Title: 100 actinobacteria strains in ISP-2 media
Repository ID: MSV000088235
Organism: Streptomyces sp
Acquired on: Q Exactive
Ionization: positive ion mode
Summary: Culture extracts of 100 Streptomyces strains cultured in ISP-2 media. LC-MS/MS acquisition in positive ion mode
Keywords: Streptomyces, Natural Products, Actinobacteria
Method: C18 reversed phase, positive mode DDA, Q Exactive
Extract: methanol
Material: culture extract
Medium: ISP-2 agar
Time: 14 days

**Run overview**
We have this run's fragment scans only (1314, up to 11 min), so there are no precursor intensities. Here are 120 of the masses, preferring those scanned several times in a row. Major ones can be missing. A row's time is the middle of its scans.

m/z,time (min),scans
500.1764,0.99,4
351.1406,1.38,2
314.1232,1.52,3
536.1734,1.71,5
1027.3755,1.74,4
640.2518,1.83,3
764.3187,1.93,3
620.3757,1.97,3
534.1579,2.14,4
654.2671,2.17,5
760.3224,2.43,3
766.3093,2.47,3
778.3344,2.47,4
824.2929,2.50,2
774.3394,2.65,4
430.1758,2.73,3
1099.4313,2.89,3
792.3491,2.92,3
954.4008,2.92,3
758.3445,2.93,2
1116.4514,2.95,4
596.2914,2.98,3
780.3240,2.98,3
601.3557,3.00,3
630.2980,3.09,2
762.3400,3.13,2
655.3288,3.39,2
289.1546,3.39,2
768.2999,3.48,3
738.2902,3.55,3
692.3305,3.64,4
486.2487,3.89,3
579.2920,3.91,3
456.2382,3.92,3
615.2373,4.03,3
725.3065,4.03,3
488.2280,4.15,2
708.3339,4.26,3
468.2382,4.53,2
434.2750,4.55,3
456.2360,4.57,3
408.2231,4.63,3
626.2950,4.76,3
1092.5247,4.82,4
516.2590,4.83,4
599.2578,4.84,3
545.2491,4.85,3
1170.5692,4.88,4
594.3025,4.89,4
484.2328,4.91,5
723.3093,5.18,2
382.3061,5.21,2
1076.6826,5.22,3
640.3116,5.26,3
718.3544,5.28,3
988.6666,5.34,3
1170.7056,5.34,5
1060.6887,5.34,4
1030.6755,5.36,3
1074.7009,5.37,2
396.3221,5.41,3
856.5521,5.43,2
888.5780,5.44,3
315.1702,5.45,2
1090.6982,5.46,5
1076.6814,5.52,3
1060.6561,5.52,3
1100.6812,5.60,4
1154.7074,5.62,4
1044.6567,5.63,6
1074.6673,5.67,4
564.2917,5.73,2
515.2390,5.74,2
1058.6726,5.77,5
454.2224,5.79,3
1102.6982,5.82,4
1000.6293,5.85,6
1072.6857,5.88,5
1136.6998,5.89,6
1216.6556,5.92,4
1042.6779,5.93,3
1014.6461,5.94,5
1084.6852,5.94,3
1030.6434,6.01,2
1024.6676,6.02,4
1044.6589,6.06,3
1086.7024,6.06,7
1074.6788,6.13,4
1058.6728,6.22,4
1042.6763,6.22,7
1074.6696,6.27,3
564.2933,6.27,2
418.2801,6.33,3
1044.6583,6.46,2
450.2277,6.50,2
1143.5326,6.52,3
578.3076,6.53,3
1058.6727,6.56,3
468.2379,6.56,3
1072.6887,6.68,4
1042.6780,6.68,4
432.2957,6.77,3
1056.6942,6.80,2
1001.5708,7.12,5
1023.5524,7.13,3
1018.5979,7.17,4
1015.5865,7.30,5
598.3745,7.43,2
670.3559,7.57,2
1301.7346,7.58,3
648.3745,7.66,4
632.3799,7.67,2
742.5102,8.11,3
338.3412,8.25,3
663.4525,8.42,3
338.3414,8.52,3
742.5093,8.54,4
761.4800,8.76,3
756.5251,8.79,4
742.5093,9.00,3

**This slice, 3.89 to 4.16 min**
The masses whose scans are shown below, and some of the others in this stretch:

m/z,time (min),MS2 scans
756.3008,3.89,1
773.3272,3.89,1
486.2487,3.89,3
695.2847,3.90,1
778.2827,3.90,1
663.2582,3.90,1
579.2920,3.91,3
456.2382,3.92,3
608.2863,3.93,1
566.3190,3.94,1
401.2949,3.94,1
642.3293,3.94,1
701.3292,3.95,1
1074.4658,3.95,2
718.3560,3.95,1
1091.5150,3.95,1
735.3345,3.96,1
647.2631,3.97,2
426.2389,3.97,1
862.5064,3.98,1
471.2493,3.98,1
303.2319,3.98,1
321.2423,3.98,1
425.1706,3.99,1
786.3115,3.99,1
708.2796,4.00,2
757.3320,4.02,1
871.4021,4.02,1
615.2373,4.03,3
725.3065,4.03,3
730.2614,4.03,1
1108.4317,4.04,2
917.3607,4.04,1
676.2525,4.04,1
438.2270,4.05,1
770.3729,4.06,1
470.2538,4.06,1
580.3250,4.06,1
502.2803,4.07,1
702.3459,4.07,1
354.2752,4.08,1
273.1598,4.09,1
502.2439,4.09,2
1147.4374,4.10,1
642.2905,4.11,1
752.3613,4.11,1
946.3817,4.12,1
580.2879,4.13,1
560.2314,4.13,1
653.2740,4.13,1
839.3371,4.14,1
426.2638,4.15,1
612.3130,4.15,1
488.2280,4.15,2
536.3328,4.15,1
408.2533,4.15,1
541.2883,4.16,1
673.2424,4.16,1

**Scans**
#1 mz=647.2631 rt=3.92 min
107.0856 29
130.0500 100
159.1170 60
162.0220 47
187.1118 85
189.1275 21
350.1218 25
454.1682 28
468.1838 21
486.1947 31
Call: By mass alone: 159.1170 C12H15+, 130.0500 C5H8NO3+, 107.0856 C8H11+. Formula candidates: C32H43N2O10S+, score 0.12. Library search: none.

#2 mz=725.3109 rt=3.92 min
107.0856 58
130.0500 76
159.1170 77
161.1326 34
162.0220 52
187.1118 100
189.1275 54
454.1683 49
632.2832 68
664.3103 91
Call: By mass alone: 161.1326 C12H17+, 159.1170 C12H15+, 130.0500 C5H8NO3+, 107.0856 C8H11+. No confident formula. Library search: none.

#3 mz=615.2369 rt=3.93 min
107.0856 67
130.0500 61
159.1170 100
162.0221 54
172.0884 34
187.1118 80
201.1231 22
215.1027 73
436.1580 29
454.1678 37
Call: By mass alone: 159.1170 C12H15+, 130.0500 C5H8NO3+, 107.0856 C8H11+. Formula candidates: C31H39N2O9S+, score 0.10. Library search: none.

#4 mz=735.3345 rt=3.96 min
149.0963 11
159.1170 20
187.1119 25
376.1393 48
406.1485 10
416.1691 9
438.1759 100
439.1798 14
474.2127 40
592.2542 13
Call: By mass alone: 159.1170 C12H15+, 149.0963 C10H13O+. Formula candidates: C36H51N2O14+, score 0.10. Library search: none.

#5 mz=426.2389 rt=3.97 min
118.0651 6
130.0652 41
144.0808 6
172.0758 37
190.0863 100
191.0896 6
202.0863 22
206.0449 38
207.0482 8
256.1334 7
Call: Ion formula probably C24H32N3O4+. Estimated probability 0.68.
Fragment ions:
- 118.0651 = C8H8N+
- 130.0652 = C9H8N+
- 144.0808 = C10H10N+
- 172.0758 = C11H10NO+
- 190.0863 = C11H12NO2+
- 202.0863 = C12H12NO2+
- 206.0449 = C10H8NO4+
- 256.1334 = C16H18NO2+

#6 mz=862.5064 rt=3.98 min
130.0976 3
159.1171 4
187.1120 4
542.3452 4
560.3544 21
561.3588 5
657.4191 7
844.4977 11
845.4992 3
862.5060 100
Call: Mass differences fit H2O to 844.4977. By mass alone: 159.1171 C12H15+. No confident formula. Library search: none.

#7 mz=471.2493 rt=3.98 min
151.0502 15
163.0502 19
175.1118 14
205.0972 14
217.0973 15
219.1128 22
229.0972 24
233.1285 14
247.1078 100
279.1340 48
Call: Formula candidates: C26H35N2O6+, score 0.84. Top candidate: [M+H]+ of C26H34N2O6. If C26H35N2O6+: assigned product ions: 279.1340 C14H19N2O4+, 247.1078 C13H15N2O3+, 233.1285 C13H17N2O2+, 229.0972 C13H13N2O2+, 219.1128 C12H15N2O2+, 217.0973 C12H13N2O2+, 205.0972 C11H13N2O2+, 175.1118 C12H15O+, 163.0502 C8H7N2O2+, 151.0502 C7H7N2O2+. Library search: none.

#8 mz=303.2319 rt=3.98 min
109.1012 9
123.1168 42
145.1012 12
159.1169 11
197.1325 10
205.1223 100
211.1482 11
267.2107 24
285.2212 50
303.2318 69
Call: The ion is C20H31O2+. Estimated probability 1.00.
Fragment ions:
- 109.1012 = C8H13+
- 123.1168 = C9H15+
- 145.1012 = C11H13+
- 159.1169 = C12H15+
- 205.1223 = C13H17O2+ (C7H14 lost)
- 267.2107 = C20H27+ (2 H2O lost)
- 285.2212 = C20H29O+ (H2O lost)
- 303.2318 = precursor

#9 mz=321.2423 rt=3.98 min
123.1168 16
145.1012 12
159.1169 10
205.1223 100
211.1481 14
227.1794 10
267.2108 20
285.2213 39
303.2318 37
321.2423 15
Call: The ion is C20H33O3+. Estimated probability 1.00.
Fragment ions:
- 123.1168 = C9H15+
- 145.1012 = C11H13+
- 159.1169 = C12H15+
- 205.1223 = C13H17O2+
- 227.1794 = C17H23+
- 267.2108 = C20H27+ (3 H2O lost)
- 285.2213 = C20H29O+ (2 H2O lost)
- 303.2318 = C20H31O2+ (H2O lost)
- 321.2423 = precursor

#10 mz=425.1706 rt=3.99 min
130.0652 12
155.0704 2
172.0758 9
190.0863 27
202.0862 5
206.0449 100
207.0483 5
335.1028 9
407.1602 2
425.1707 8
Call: Ion formula probably C23H25N2O6+. Estimated probability 0.68.
Fragment ions:
- 130.0652 = C9H8N+
- 172.0758 = C11H10NO+
- 190.0863 = C11H12NO2+
- 202.0862 = C12H12NO2+
- 206.0449 = C10H8NO4+
- 335.1028 = C19H15N2O4+ (C4H10O2 lost)
- 425.1707 = precursor

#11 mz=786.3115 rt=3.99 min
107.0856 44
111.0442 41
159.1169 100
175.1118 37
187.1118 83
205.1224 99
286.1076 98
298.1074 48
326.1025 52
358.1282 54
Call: By mass alone: 159.1169 C12H15+, 111.0442 C6H7O2+, 107.0856 C8H11+. No confident formula. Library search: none.

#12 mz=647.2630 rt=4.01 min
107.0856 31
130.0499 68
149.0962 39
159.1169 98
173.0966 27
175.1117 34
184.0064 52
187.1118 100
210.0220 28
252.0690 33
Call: By mass alone: 159.1169 C12H15+, 149.0962 C10H13O+, 130.0499 C5H8NO3+, 107.0856 C8H11+. Formula candidates: C32H43N2O10S+, score 0.11. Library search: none.

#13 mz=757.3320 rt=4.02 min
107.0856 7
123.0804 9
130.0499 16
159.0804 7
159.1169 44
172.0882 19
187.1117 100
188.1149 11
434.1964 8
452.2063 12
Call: By mass alone: 159.1169 C12H15+, 130.0499 C5H8NO3+, 107.0856 C8H11+. No confident formula. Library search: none.

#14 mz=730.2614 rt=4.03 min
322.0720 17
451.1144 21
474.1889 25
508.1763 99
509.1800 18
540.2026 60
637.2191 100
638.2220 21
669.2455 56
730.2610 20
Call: No confident formula. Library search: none.

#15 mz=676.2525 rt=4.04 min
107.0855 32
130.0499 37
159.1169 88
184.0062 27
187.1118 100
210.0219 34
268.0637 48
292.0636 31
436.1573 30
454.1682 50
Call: By mass alone: 159.1169 C12H15+, 130.0499 C5H8NO3+, 107.0855 C8H11+. No confident formula. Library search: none.

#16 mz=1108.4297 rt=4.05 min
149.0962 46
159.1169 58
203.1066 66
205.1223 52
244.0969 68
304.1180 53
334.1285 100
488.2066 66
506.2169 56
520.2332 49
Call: By mass alone: 159.1169 C12H15+, 149.0962 C10H13O+. No confident formula. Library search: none.

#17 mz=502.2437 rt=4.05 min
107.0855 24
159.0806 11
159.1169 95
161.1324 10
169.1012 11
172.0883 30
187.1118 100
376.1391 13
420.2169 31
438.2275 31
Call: Likely formula C27H35NO8 ([M+H]+, ion C27H36NO8+). Estimated probability 0.74.
Fragment ions:
- 107.0855 = C8H11+
- 159.0806 = C11H11O+
- 159.1169 = C12H15+
- 161.1324 = C12H17+
- 169.1012 = C13H13+
- 172.0883 = C12H12O+•
- 187.1118 = C13H15O+
- 376.1391 = C19H22NO7+
- 420.2169 = C26H30NO4+
- 438.2275 = C26H32NO5+ (CH2O2 + H2O lost)

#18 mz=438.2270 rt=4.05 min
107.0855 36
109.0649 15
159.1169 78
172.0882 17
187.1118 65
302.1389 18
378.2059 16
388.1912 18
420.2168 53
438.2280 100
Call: The ion is C26H32NO5+. Estimated probability 0.99.
Fragment ions:
- 107.0855 = C8H11+
- 109.0649 = C7H9O+
- 159.1169 = C12H15+
- 172.0882 = C12H12O+•
- 187.1118 = C13H15O+
- 302.1389 = C17H20NO4+
- 378.2059 = C24H28NO3+ (C2H4O2 lost)
- 388.1912 = C25H26NO3+
- 420.2168 = C26H30NO4+ (H2O lost)
- 438.2280 = precursor

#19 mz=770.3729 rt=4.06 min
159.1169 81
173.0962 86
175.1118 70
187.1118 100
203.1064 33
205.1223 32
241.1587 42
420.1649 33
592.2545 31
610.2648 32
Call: By mass alone: 159.1169 C12H15+. No confident formula. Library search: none.

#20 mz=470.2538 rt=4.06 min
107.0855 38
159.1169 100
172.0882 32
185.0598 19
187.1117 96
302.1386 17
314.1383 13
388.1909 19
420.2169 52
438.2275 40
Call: The ion is C27H36NO6+. Estimated probability 0.96.
Fragment ions:
- 107.0855 = C8H11+
- 159.1169 = C12H15+
- 172.0882 = C12H12O+•
- 185.0598 = C12H9O2+
- 187.1117 = C13H15O+
- 302.1386 = C17H20NO4+
- 314.1383 = C18H20NO4+
- 388.1909 = C25H26NO3+
- 420.2169 = C26H30NO4+
- 438.2275 = C26H32NO5+ (CH4O lost)

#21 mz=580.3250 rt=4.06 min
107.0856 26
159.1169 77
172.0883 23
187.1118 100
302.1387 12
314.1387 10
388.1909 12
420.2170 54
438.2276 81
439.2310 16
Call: By mass alone: 159.1169 C12H15+, 107.0856 C8H11+. No confident formula. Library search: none.

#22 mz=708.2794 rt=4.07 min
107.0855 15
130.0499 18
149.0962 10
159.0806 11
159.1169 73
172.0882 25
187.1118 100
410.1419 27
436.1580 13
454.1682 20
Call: By mass alone: 159.1169 C12H15+, 149.0962 C10H13O+, 130.0499 C5H8NO3+, 107.0855 C8H11+. No confident formula. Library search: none.

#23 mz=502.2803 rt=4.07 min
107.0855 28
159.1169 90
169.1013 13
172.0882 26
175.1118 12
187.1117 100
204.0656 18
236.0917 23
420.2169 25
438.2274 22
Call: Likely formula C28H39NO7 ([M+H]+, ion C28H40NO7+). Estimated probability 0.91.
Fragment ions:
- 107.0855 = C8H11+
- 159.1169 = C12H15+
- 169.1013 = C13H13+
- 172.0882 = C12H12O+•
- 175.1118 = C12H15O+
- 187.1117 = C13H15O+
- 204.0656 = C11H10NO3+
- 236.0917 = C12H14NO4+
- 420.2169 = C26H30NO4+
- 438.2274 = C26H32NO5+

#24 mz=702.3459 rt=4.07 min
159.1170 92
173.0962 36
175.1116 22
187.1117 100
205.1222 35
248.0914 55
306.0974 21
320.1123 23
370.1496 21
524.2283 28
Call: By mass alone: 159.1170 C12H15+. No confident formula. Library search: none.

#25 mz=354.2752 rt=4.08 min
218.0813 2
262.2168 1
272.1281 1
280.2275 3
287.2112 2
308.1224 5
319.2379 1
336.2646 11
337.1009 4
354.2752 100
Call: Ion formula probably C19H36N3O3+. Estimated probability 0.81.
Fragment ions:
- 262.2168 = C17H28NO+ (C2H8N2O2 lost)
- 280.2275 = C17H30NO2+ (C2H6N2O lost)
- 287.2112 = C18H27N2O+
- 319.2379 = C19H31N2O2+ (H2O + NH3 lost)
- 336.2646 = C19H34N3O2+ (H2O lost)
- 354.2752 = precursor

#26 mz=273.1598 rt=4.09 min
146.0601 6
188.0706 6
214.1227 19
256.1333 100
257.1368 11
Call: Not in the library, but it fragments like Tryptophan butyl ester (CCCCOC(=O)C(N)Cc1c[nH]c2ccccc12) offset by +12.0000 = +C. (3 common, 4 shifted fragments) So [M+H]+ of C16H20N2O2. Treat the relationship as a lead only.
Fragment ions:
- 146.0601 = C9H8NO+
- 188.0706 = C11H10NO2+ (C5H11N lost)
- 214.1227 = C14H16NO+ (C2H5NO lost)
- 256.1333 = C16H18NO2+ (NH3 lost)

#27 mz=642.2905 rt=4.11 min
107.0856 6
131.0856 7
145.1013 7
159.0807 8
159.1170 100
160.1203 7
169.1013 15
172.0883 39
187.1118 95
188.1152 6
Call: By mass alone: 169.1013 C13H13+, 159.1170 C12H15+, 145.1013 C11H13+, 131.0856 C10H11+, 107.0856 C8H11+. Formula candidates: C34H44NO11+, score 0.38. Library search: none.

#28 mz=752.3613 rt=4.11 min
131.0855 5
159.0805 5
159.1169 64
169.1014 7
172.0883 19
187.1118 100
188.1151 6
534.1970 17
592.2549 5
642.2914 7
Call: [M+H]+ of C36H53N3O14; a weak lead is COC1C=CC=C(C)C(=O)NC2=CC(=O)C(NCCOC3OC(CO)C(O)C(O)C3O)=C(CC(C)CC(OC)C(O)C(C)C=C(C)C1OC(N)=O)C2=O or something close to it. Estimated probability 0.51.
Fragment ions:
- 131.0855 = C10H11+
- 159.0805 = C11H11O+
- 159.1169 = C12H15+
- 169.1014 = C13H13+
- 172.0883 = C12H12O+•
- 187.1118 = C13H15O+
- 534.1970 = C26H32NO11+
- 592.2549 = C33H38NO9+
- 642.2914 = C34H44NO11+

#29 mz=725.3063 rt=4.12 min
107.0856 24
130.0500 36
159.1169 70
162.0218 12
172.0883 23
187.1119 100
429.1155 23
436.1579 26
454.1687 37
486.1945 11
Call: By mass alone: 159.1169 C12H15+, 130.0500 C5H8NO3+, 107.0856 C8H11+. Formula candidates: C41H45N2O10+, score 0.09. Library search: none.

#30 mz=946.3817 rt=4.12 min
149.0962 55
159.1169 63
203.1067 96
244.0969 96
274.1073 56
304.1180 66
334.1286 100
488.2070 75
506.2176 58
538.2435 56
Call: By mass alone: 159.1169 C12H15+, 149.0962 C10H13O+. No confident formula. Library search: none.

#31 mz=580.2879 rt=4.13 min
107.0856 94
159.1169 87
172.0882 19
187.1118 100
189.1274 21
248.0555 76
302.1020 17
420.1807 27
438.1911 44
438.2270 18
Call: By mass alone: 159.1169 C12H15+, 107.0856 C8H11+. Formula candidates: C31H43NNaO8+, score 0.11. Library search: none.

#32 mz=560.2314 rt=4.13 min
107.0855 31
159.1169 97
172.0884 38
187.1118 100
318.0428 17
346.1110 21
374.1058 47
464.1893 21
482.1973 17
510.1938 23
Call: Ion formula probably C32H35ClN3O4+. Estimated probability 0.65.
Fragment ions:
- 107.0855 = C8H11+
- 159.1169 = C12H15+
- 172.0884 = C9H15ClN+
- 187.1118 = C13H15O+
- 318.0428 = C18H9ClN3O+
- 346.1110 = C21H17ClN3+
- 374.1058 = C22H17ClN3O+
- 464.1893 = C30H27ClN3+
- 482.1973 = C30H29ClN3O+ (C2H6O3 lost)
- 510.1938 = C31H29ClN3O2+

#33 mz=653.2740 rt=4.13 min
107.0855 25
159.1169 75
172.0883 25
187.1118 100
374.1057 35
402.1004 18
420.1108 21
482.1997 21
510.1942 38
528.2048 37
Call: By mass alone: 159.1169 C12H15+, 107.0855 C8H11+. Formula candidates: C31H45N2O11S+, score 0.09. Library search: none.

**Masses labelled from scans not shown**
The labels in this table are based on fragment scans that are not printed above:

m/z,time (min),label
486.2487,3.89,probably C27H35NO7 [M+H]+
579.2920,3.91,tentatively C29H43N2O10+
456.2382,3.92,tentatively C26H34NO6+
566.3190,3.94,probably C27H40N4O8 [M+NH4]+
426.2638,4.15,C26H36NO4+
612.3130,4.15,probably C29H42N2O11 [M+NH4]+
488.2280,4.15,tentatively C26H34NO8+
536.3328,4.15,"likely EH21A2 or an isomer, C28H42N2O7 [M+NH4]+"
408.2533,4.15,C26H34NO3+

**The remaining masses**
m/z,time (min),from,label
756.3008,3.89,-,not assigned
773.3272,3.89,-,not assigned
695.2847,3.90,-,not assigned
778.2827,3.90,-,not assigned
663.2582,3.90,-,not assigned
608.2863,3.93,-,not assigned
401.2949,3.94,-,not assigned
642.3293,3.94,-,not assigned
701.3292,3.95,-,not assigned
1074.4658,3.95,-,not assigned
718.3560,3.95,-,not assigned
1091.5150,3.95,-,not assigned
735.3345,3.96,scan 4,not assigned
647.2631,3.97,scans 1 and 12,not assigned
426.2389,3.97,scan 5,tentatively C24H32N3O4+
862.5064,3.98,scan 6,not assigned
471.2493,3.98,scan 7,not assigned
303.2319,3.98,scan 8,C20H31O2+
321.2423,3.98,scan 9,C20H33O3+
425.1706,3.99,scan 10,tentatively C23H25N2O6+
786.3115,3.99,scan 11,not assigned
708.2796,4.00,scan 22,not assigned
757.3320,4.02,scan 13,not assigned
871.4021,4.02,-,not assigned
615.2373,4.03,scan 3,not assigned
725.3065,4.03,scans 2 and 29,not assigned
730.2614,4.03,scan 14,not assigned
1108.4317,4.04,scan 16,not assigned
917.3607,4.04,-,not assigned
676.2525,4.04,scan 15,not assigned
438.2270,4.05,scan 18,C26H32NO5+
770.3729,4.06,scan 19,not assigned
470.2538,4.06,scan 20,C27H36NO6+
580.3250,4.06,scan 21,not assigned
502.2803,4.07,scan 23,probably C28H39NO7 [M+H]+
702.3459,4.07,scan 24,not assigned
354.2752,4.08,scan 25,tentatively C19H36N3O3+
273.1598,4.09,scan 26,probably C16H20N2O2 [M+H]+
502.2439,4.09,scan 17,probably C27H35NO8 [M+H]+
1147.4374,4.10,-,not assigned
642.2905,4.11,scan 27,not assigned
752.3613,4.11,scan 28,"tentatively COC1C=CC=C(C)C(=O)NC2=CC(=O)C(NCCOC3OC(CO)C(O)C(O)C3O)=C(CC(C)CC(OC)C(O)C(C)C=C(C)C1OC(N)=O)C2=O or an isomer, C36H53N3O14 [M+H]+"
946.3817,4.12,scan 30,not assigned
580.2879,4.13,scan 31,not assigned
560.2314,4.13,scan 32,tentatively C32H35ClN3O4+
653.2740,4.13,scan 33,not assigned
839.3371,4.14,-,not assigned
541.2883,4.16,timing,probably [M+Na]+ of the molecule that gives 536.3328 (likely EH21A2 or an isomer)
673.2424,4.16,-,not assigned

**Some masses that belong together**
- At 4.15 min, 2 masses probably come from one molecule, likely EH21A2 or an isomer (C28H42N2O7): 536.3328 [M+NH4]+ and 541.2883 [M+Na]+.